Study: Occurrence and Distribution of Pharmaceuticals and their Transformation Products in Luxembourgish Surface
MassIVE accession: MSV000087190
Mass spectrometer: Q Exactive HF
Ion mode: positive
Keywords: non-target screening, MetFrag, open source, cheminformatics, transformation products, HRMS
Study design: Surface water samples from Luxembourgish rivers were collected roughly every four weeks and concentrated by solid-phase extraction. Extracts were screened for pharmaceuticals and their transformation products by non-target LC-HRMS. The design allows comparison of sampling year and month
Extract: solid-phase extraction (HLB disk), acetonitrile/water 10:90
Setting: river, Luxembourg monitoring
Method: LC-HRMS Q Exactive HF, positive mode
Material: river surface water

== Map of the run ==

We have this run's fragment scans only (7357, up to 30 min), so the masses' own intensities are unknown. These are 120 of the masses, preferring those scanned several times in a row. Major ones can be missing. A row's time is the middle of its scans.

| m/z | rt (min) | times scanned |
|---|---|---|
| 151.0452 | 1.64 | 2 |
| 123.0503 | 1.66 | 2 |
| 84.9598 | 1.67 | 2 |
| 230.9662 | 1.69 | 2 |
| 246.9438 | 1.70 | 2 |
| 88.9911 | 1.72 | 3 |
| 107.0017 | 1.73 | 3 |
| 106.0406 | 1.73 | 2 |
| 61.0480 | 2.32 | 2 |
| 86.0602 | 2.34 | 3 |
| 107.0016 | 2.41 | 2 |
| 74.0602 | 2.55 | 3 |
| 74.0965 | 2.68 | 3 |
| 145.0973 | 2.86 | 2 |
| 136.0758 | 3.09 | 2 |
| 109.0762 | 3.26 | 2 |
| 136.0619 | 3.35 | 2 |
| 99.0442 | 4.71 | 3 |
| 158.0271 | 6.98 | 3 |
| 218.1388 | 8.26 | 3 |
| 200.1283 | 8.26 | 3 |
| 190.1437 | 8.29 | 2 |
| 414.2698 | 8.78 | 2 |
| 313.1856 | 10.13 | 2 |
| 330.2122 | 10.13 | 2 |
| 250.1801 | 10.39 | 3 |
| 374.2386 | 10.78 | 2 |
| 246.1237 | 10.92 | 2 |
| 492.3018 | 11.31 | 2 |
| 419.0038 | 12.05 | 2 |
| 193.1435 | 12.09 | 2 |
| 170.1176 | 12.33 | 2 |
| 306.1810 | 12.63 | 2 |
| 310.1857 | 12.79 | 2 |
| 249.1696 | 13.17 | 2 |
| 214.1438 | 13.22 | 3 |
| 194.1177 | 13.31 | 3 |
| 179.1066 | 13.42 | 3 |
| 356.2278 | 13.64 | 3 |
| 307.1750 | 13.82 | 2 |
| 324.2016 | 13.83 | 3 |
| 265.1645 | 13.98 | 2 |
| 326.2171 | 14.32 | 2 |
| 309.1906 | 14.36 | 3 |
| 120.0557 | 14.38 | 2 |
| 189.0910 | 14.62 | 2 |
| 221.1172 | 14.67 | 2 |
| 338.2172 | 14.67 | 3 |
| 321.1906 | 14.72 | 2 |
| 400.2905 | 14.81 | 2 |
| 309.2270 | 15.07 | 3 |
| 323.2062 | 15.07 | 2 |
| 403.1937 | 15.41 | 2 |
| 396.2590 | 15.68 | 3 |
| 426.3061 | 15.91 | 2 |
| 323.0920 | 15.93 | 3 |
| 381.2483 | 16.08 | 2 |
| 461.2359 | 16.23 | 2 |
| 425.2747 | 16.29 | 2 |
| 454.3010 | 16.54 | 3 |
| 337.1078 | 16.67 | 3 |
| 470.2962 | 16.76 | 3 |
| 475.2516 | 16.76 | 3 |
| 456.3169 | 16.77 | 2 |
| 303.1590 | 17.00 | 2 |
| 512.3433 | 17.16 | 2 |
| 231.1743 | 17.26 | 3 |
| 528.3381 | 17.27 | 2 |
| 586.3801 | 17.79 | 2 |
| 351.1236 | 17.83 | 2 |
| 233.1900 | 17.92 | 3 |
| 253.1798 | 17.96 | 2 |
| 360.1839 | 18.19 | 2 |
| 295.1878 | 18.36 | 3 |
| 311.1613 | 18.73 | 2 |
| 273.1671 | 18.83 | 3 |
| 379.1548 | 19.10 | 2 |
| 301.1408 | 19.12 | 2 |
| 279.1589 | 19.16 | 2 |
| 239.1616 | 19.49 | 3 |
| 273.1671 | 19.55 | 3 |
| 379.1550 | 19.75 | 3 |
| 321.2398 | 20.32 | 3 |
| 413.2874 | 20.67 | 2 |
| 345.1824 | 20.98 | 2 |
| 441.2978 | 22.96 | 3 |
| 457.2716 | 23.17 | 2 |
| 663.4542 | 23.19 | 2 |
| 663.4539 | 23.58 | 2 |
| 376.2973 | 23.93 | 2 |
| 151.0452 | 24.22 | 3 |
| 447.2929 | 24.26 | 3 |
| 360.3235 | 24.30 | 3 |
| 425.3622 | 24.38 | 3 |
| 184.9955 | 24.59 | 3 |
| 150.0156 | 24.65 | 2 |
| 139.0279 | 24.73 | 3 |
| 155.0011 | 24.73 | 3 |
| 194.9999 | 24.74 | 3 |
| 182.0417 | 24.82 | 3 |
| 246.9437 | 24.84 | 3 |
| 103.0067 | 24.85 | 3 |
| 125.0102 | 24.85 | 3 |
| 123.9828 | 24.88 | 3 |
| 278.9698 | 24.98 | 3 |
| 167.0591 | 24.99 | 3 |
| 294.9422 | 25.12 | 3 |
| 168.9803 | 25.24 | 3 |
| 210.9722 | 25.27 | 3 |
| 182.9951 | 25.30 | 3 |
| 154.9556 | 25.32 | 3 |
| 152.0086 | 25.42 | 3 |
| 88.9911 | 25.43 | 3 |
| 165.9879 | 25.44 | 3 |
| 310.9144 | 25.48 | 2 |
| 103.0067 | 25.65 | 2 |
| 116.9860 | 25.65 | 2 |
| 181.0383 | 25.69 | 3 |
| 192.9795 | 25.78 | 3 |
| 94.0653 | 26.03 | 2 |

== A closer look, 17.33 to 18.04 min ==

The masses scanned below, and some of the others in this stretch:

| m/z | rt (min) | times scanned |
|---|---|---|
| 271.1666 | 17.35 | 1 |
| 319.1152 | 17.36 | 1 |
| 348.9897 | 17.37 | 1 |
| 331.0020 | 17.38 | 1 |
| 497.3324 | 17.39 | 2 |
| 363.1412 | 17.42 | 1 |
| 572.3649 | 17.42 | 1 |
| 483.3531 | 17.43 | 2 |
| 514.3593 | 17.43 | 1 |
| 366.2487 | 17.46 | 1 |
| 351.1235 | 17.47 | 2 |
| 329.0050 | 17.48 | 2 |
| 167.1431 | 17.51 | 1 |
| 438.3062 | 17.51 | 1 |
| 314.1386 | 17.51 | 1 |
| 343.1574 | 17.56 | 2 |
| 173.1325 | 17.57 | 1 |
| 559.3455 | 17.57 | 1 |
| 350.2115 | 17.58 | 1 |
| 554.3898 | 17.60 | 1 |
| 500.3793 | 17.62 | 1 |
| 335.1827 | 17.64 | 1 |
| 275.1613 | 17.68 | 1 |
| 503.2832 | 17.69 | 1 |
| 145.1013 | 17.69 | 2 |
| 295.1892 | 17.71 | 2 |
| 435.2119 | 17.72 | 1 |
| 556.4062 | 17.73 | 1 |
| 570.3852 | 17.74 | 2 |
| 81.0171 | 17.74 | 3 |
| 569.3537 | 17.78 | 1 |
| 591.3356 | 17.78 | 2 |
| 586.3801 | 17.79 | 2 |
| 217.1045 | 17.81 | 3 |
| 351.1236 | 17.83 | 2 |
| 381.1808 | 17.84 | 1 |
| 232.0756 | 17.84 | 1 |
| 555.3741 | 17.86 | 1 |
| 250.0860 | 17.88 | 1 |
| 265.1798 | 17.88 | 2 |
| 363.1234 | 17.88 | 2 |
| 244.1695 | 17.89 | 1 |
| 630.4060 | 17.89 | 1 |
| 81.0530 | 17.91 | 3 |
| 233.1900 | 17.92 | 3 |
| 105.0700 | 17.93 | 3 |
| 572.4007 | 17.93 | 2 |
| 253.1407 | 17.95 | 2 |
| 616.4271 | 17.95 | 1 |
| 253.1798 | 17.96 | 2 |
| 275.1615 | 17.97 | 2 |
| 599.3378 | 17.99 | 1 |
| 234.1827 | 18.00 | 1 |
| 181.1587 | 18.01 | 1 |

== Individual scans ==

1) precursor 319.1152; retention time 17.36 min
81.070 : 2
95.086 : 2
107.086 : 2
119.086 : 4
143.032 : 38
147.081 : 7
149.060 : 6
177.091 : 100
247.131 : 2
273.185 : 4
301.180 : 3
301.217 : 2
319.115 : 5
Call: Fragment formulas: 177.091 C11H13O2+, 147.081 C10H11O+, 143.032 C4H8NaO4+. Likely formula C15H20O6 ([M+Na]+, ion C15H20NaO6+). Confidence 0.95. Class: Benzodioxoles.

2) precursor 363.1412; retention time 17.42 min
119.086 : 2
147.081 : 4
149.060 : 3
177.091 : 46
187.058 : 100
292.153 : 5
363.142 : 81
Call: Peaks explained: 187.058 C6H12NaO5+, 177.091 C11H13O2+. Likely formula C17H24O7 ([M+Na]+, ion C17H24NaO7+). Confidence 0.91.

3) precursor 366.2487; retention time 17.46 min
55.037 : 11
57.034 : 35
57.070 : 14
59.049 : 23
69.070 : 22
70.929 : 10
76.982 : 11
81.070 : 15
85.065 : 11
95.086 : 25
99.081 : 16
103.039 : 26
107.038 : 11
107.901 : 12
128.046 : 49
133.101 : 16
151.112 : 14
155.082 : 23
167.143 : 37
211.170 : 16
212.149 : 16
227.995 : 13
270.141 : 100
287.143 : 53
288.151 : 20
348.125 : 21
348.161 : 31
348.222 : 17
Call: Tentative composition C17H36NO7+. This spectrum alone may not be enough to confirm it.

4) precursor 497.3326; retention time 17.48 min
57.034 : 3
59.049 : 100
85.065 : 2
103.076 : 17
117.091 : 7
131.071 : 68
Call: Fragments: 131.071 C6H11O3+, 103.076 C5H11O2+, 59.049 C3H7O+. Ion formula C24H49O10+; adduct and structure open. Confidence 0.97.

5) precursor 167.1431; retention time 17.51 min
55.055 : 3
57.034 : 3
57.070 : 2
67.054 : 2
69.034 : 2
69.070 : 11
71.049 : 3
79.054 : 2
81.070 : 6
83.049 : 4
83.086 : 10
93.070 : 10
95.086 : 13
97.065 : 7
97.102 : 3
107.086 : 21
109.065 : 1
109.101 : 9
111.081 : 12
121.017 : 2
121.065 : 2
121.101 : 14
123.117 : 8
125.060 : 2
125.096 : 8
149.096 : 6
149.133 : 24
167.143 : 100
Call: Peaks explained: 149.133 C11H17+, 121.101 C9H13+, 107.086 C8H11+. Ion formula C11H19O+; adduct and structure open. Confidence 1.00.

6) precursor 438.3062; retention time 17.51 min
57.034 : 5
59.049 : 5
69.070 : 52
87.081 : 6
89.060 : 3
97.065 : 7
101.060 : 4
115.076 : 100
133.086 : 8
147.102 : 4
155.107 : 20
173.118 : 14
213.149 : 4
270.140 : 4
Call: Fragments: 115.076 C6H11O2+, 69.070 C5H9+. Tentative composition C21H44NO8+. Confidence 0.58.

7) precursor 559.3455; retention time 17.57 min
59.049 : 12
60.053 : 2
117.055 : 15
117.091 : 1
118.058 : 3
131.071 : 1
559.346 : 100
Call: Likely formula C27H52O10 ([M+Na]+, ion C27H52NaO10+). This ion alone may not settle the call. Confidence 0.87.

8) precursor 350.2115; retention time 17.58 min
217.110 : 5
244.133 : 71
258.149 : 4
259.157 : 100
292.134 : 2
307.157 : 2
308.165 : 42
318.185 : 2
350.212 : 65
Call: Assigned ions: 308.165 C20H22NO2+, 244.133 C15H18NO2+. Likely formula C23H27NO2 ([M+H]+, ion C23H28NO2+). Confidence 0.73.

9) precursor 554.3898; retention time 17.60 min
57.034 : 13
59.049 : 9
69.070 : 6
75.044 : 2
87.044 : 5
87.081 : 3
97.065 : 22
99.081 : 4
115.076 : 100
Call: Appears at about the same time as scan 7, and together they fit one molecule, C27H52O10, as [M+Na]+ there and [M+NH4]+ here. That would make the ion C27H56NO10+.
Candidates for C27H52O10 [M+NH4]+, with the chance of each:
CC(COCC1CO1)OCC(C)OCC(C)OCC(C)OCC(C)OCC(C)OCC(C)OCC1CO1 (11%)
not listed (89%)

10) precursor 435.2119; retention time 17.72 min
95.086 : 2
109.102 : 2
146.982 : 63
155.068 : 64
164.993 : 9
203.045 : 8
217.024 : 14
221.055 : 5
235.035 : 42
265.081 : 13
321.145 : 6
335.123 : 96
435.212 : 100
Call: Fragments: 335.123 C12H25NaO7P+, 155.068 C6H12NaO3+. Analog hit: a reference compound | CCCCOCCOP(=O)(OCCOCCCC)OCCOCCC(C)O | [M+Na]+ | delta -2.0157 | -H2. So [M+Na]+ of C18H37O8P. Reads as two fewer hydrogens (one more ring or double bond). The formula is firmer than the structure.

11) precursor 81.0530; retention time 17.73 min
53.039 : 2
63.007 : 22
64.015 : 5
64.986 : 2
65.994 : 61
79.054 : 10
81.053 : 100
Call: Tentative composition C5H6N+. The selected precursor is its M+1 isotope peak.

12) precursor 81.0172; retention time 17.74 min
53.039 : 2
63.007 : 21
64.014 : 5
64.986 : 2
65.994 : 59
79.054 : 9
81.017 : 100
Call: Neutral losses: H2O to 63.007. No confident formula. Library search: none.

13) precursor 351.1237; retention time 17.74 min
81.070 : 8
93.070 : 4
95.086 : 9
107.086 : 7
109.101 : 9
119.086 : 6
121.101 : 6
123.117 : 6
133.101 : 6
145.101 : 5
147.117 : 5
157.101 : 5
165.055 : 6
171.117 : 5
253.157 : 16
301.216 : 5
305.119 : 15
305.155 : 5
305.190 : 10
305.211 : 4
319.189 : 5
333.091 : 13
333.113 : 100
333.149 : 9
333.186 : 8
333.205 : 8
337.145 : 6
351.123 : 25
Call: Neutral losses: H2O to 333.113, CH2O2 to 305.119. Tentative composition C21H19O5+. A better scan would help confirm this. Confidence 0.57.

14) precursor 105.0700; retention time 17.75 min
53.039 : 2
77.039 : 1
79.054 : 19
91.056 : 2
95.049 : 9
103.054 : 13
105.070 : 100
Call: Assigned product ions: 79.054 C6H7+, 53.039 C4H5+. Ion formula C8H9+; adduct and structure open.

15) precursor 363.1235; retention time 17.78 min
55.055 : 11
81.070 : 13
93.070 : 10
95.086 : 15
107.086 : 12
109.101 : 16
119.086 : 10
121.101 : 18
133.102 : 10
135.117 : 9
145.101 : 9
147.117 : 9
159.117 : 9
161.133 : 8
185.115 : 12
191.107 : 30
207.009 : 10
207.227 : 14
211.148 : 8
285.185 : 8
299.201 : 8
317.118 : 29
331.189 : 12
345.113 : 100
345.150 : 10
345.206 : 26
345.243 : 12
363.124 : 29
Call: Neutral losses: H2O to 345.113, CH2O2 to 317.118. Candidate ion formulas, none certain: C22H19O5+, score 0.83. If C22H19O5+: assigned product ions: 345.113 C22H17O4+, 317.118 C21H17O3+. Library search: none.

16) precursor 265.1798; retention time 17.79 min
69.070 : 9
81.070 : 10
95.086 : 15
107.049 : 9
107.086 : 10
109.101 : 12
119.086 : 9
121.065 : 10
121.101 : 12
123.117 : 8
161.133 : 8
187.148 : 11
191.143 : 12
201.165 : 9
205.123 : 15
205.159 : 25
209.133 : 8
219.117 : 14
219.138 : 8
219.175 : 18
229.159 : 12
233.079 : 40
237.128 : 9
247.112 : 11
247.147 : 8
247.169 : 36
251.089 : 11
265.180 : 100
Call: Neutral losses: H2O to 247.169, 2 H2O to 229.159, CH2O2 to 219.175, C2H4O2 to 205.159. Peaks explained: 247.169 C16H23O2+, 219.175 C15H23O+, 205.159 C14H21O+. Ion formula C16H25O3+; adduct and structure open. Confidence 0.99.

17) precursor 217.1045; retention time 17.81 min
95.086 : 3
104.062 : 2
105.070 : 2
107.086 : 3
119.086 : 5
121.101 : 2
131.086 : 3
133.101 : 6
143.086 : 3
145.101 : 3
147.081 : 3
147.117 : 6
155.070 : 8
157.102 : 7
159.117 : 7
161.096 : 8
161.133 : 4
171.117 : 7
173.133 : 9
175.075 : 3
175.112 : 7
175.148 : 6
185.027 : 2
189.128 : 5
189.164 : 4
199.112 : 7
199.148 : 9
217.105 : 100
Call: Low-mass fragments fit 171.117 C13H15+, 159.117 C12H15+, 157.102 C12H13+, 133.101 C10H13+, 119.086 C9H11+. No confident formula. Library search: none.

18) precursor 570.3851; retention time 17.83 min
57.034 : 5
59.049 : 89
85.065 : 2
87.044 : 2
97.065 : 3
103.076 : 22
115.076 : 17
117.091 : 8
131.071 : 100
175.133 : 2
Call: Assigned product ions: 131.071 C6H11O3+, 117.091 C6H13O2+, 115.076 C6H11O2+, 103.076 C5H11O2+, 59.049 C3H7O+, 57.034 C3H5O+. Tentative composition C27H56NO11+. Confidence 0.76.

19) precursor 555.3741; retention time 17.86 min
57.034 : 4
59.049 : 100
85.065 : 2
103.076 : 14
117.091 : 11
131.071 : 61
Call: Assigned product ions: 131.071 C6H11O3+, 117.091 C6H13O2+, 103.076 C5H11O2+, 59.049 C3H7O+. Ion formula C27H55O11+; adduct and structure open. Confidence 0.96.

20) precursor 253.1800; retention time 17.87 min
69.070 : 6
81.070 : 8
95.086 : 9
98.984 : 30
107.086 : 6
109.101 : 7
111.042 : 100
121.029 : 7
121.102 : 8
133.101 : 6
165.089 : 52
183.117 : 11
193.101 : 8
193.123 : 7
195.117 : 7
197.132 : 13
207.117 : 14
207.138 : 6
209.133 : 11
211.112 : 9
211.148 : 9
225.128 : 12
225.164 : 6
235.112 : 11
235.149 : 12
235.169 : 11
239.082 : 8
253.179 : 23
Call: Neutral losses: H2O to 235.169. Peaks explained: 235.169 C15H23O2+, 183.117 C14H15+, 95.086 C7H11+. Tentative composition C15H25O3+.

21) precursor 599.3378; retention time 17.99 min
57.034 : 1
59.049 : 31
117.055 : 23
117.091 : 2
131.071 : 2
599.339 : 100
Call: Low-mass fragments fit 131.071 C6H11O3+, 117.091 C6H13O2+, 117.055 C5H9O3+, 59.049 C3H7O+. Candidate ion formulas, none certain: C38H47O6+, score 0.41; C26H51N2O13+, score 0.10. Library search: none.

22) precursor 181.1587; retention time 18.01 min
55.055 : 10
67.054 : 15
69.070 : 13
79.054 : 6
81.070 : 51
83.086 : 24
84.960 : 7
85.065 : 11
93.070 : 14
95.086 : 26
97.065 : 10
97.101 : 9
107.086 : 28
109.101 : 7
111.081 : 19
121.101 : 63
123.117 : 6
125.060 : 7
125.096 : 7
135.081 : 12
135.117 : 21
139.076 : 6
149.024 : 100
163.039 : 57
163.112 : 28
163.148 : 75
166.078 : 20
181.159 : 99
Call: Neutral losses: H2O to 163.148, C2H6O to 135.117. Assigned ions: 163.148 C12H19+, 121.101 C9H13+, 107.086 C8H11+, 95.086 C7H11+, 83.086 C6H11+, 81.070 C6H9+. Ion formula C12H21O+; adduct and structure open. Confidence 1.00.

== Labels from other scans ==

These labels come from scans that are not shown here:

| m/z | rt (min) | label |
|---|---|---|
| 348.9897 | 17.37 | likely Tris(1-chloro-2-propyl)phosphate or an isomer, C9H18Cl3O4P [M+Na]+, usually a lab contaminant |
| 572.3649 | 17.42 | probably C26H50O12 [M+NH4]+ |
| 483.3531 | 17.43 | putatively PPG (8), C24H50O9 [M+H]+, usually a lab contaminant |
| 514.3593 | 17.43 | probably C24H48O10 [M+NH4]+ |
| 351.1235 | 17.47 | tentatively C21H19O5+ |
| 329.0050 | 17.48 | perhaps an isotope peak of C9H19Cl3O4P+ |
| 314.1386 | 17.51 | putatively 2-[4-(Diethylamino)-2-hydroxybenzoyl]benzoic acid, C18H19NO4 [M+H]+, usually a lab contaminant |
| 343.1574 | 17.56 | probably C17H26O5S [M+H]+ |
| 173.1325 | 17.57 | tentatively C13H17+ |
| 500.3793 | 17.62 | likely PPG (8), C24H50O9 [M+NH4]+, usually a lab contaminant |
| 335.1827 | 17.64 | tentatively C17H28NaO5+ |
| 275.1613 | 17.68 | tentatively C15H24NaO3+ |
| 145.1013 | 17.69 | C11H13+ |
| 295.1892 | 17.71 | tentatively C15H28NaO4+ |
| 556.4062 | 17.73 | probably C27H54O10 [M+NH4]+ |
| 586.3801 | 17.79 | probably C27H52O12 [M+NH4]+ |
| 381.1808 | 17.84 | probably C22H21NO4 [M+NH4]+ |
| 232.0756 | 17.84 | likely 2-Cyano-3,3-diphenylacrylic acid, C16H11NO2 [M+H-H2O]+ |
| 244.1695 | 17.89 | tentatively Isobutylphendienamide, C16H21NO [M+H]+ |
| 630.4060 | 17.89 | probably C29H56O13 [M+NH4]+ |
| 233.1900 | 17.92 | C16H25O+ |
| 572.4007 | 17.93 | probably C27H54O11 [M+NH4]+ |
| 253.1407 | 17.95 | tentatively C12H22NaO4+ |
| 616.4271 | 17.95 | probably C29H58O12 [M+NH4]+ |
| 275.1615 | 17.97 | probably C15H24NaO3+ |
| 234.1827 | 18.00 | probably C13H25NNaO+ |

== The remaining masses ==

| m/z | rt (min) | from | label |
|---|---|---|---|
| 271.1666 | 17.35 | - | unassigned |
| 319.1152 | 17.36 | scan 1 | probably C15H20O6 [M+Na]+ |
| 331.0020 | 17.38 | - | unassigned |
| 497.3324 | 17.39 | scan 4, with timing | probably [M+H]+ of the molecule that gives 514.3593 (C24H48O10) |
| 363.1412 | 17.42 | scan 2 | probably C17H24O7 [M+Na]+ |
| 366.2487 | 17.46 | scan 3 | tentatively C17H36NO7+ |
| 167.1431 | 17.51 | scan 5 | C11H19O+ |
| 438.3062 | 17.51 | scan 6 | tentatively C21H44NO8+ |
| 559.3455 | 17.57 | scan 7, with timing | probably [M+Na]+ of the molecule that gives 554.3898 (C27H52O10) |
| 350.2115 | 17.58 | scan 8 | probably C23H27NO2 [M+H]+ |
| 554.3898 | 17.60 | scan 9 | probably C27H52O10 [M+NH4]+ |
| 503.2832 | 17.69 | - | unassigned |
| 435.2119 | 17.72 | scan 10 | probably C18H37O8P [M+Na]+ |
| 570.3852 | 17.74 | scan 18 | tentatively C27H56NO11+ |
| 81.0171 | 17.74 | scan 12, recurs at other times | unassigned (perhaps background, or a peak's tail) |
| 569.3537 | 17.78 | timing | probably [M+H]+ of the molecule that gives 586.3801 (C27H52O12) |
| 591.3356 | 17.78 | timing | probably [M+Na]+ of the molecule that gives 586.3801 (C27H52O12) |
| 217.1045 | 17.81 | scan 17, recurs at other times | unassigned (perhaps background, or a peak's tail) |
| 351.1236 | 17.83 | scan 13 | tentatively C21H19O5+ |
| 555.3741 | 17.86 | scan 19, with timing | probably [M+H]+ of the molecule that gives 572.4007 (C27H54O11) |
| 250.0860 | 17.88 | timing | probably [M+H]+ of the molecule that gives 232.0756 (likely 2-Cyano-3,3-diphenylacrylic acid) |
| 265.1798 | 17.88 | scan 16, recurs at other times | C16H25O3+ (perhaps background, or a peak's tail) |
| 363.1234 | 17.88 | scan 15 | unassigned |
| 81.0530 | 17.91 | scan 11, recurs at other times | perhaps an isotope peak of C5H6N+ (perhaps background, or a peak's tail) |
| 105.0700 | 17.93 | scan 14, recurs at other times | probably C8H9+ (perhaps background, or a peak's tail) |
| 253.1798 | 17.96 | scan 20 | tentatively C15H25O3+ |
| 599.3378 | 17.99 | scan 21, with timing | probably [M+2Na-H]+ of the molecule that gives 572.4007 (C27H54O11) |
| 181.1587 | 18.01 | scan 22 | C12H21O+ |

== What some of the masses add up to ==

- At 17.43 min, 2 masses probably come from one molecule, C24H48O10: 514.3593 [M+NH4]+ and 497.3324 [M+H]+.
- At 17.60 min, 2 masses probably come from one molecule, C27H52O10: 554.3898 [M+NH4]+ and 559.3455 [M+Na]+.
- At 17.79 min, 3 masses probably come from one molecule, C27H52O12: 586.3801 [M+NH4]+, 569.3537 [M+H]+ and 591.3356 [M+Na]+.
- At 17.84 min, 2 masses probably come from one molecule, likely 2-Cyano-3,3-diphenylacrylic acid (C16H11NO2): 232.0756 [M+H-H2O]+ and 250.0860 [M+H]+.
- At 17.93 min, 3 masses probably come from one molecule, C27H54O11: 572.4007 [M+NH4]+, 555.3741 [M+H]+ and 599.3378 [M+2Na-H]+.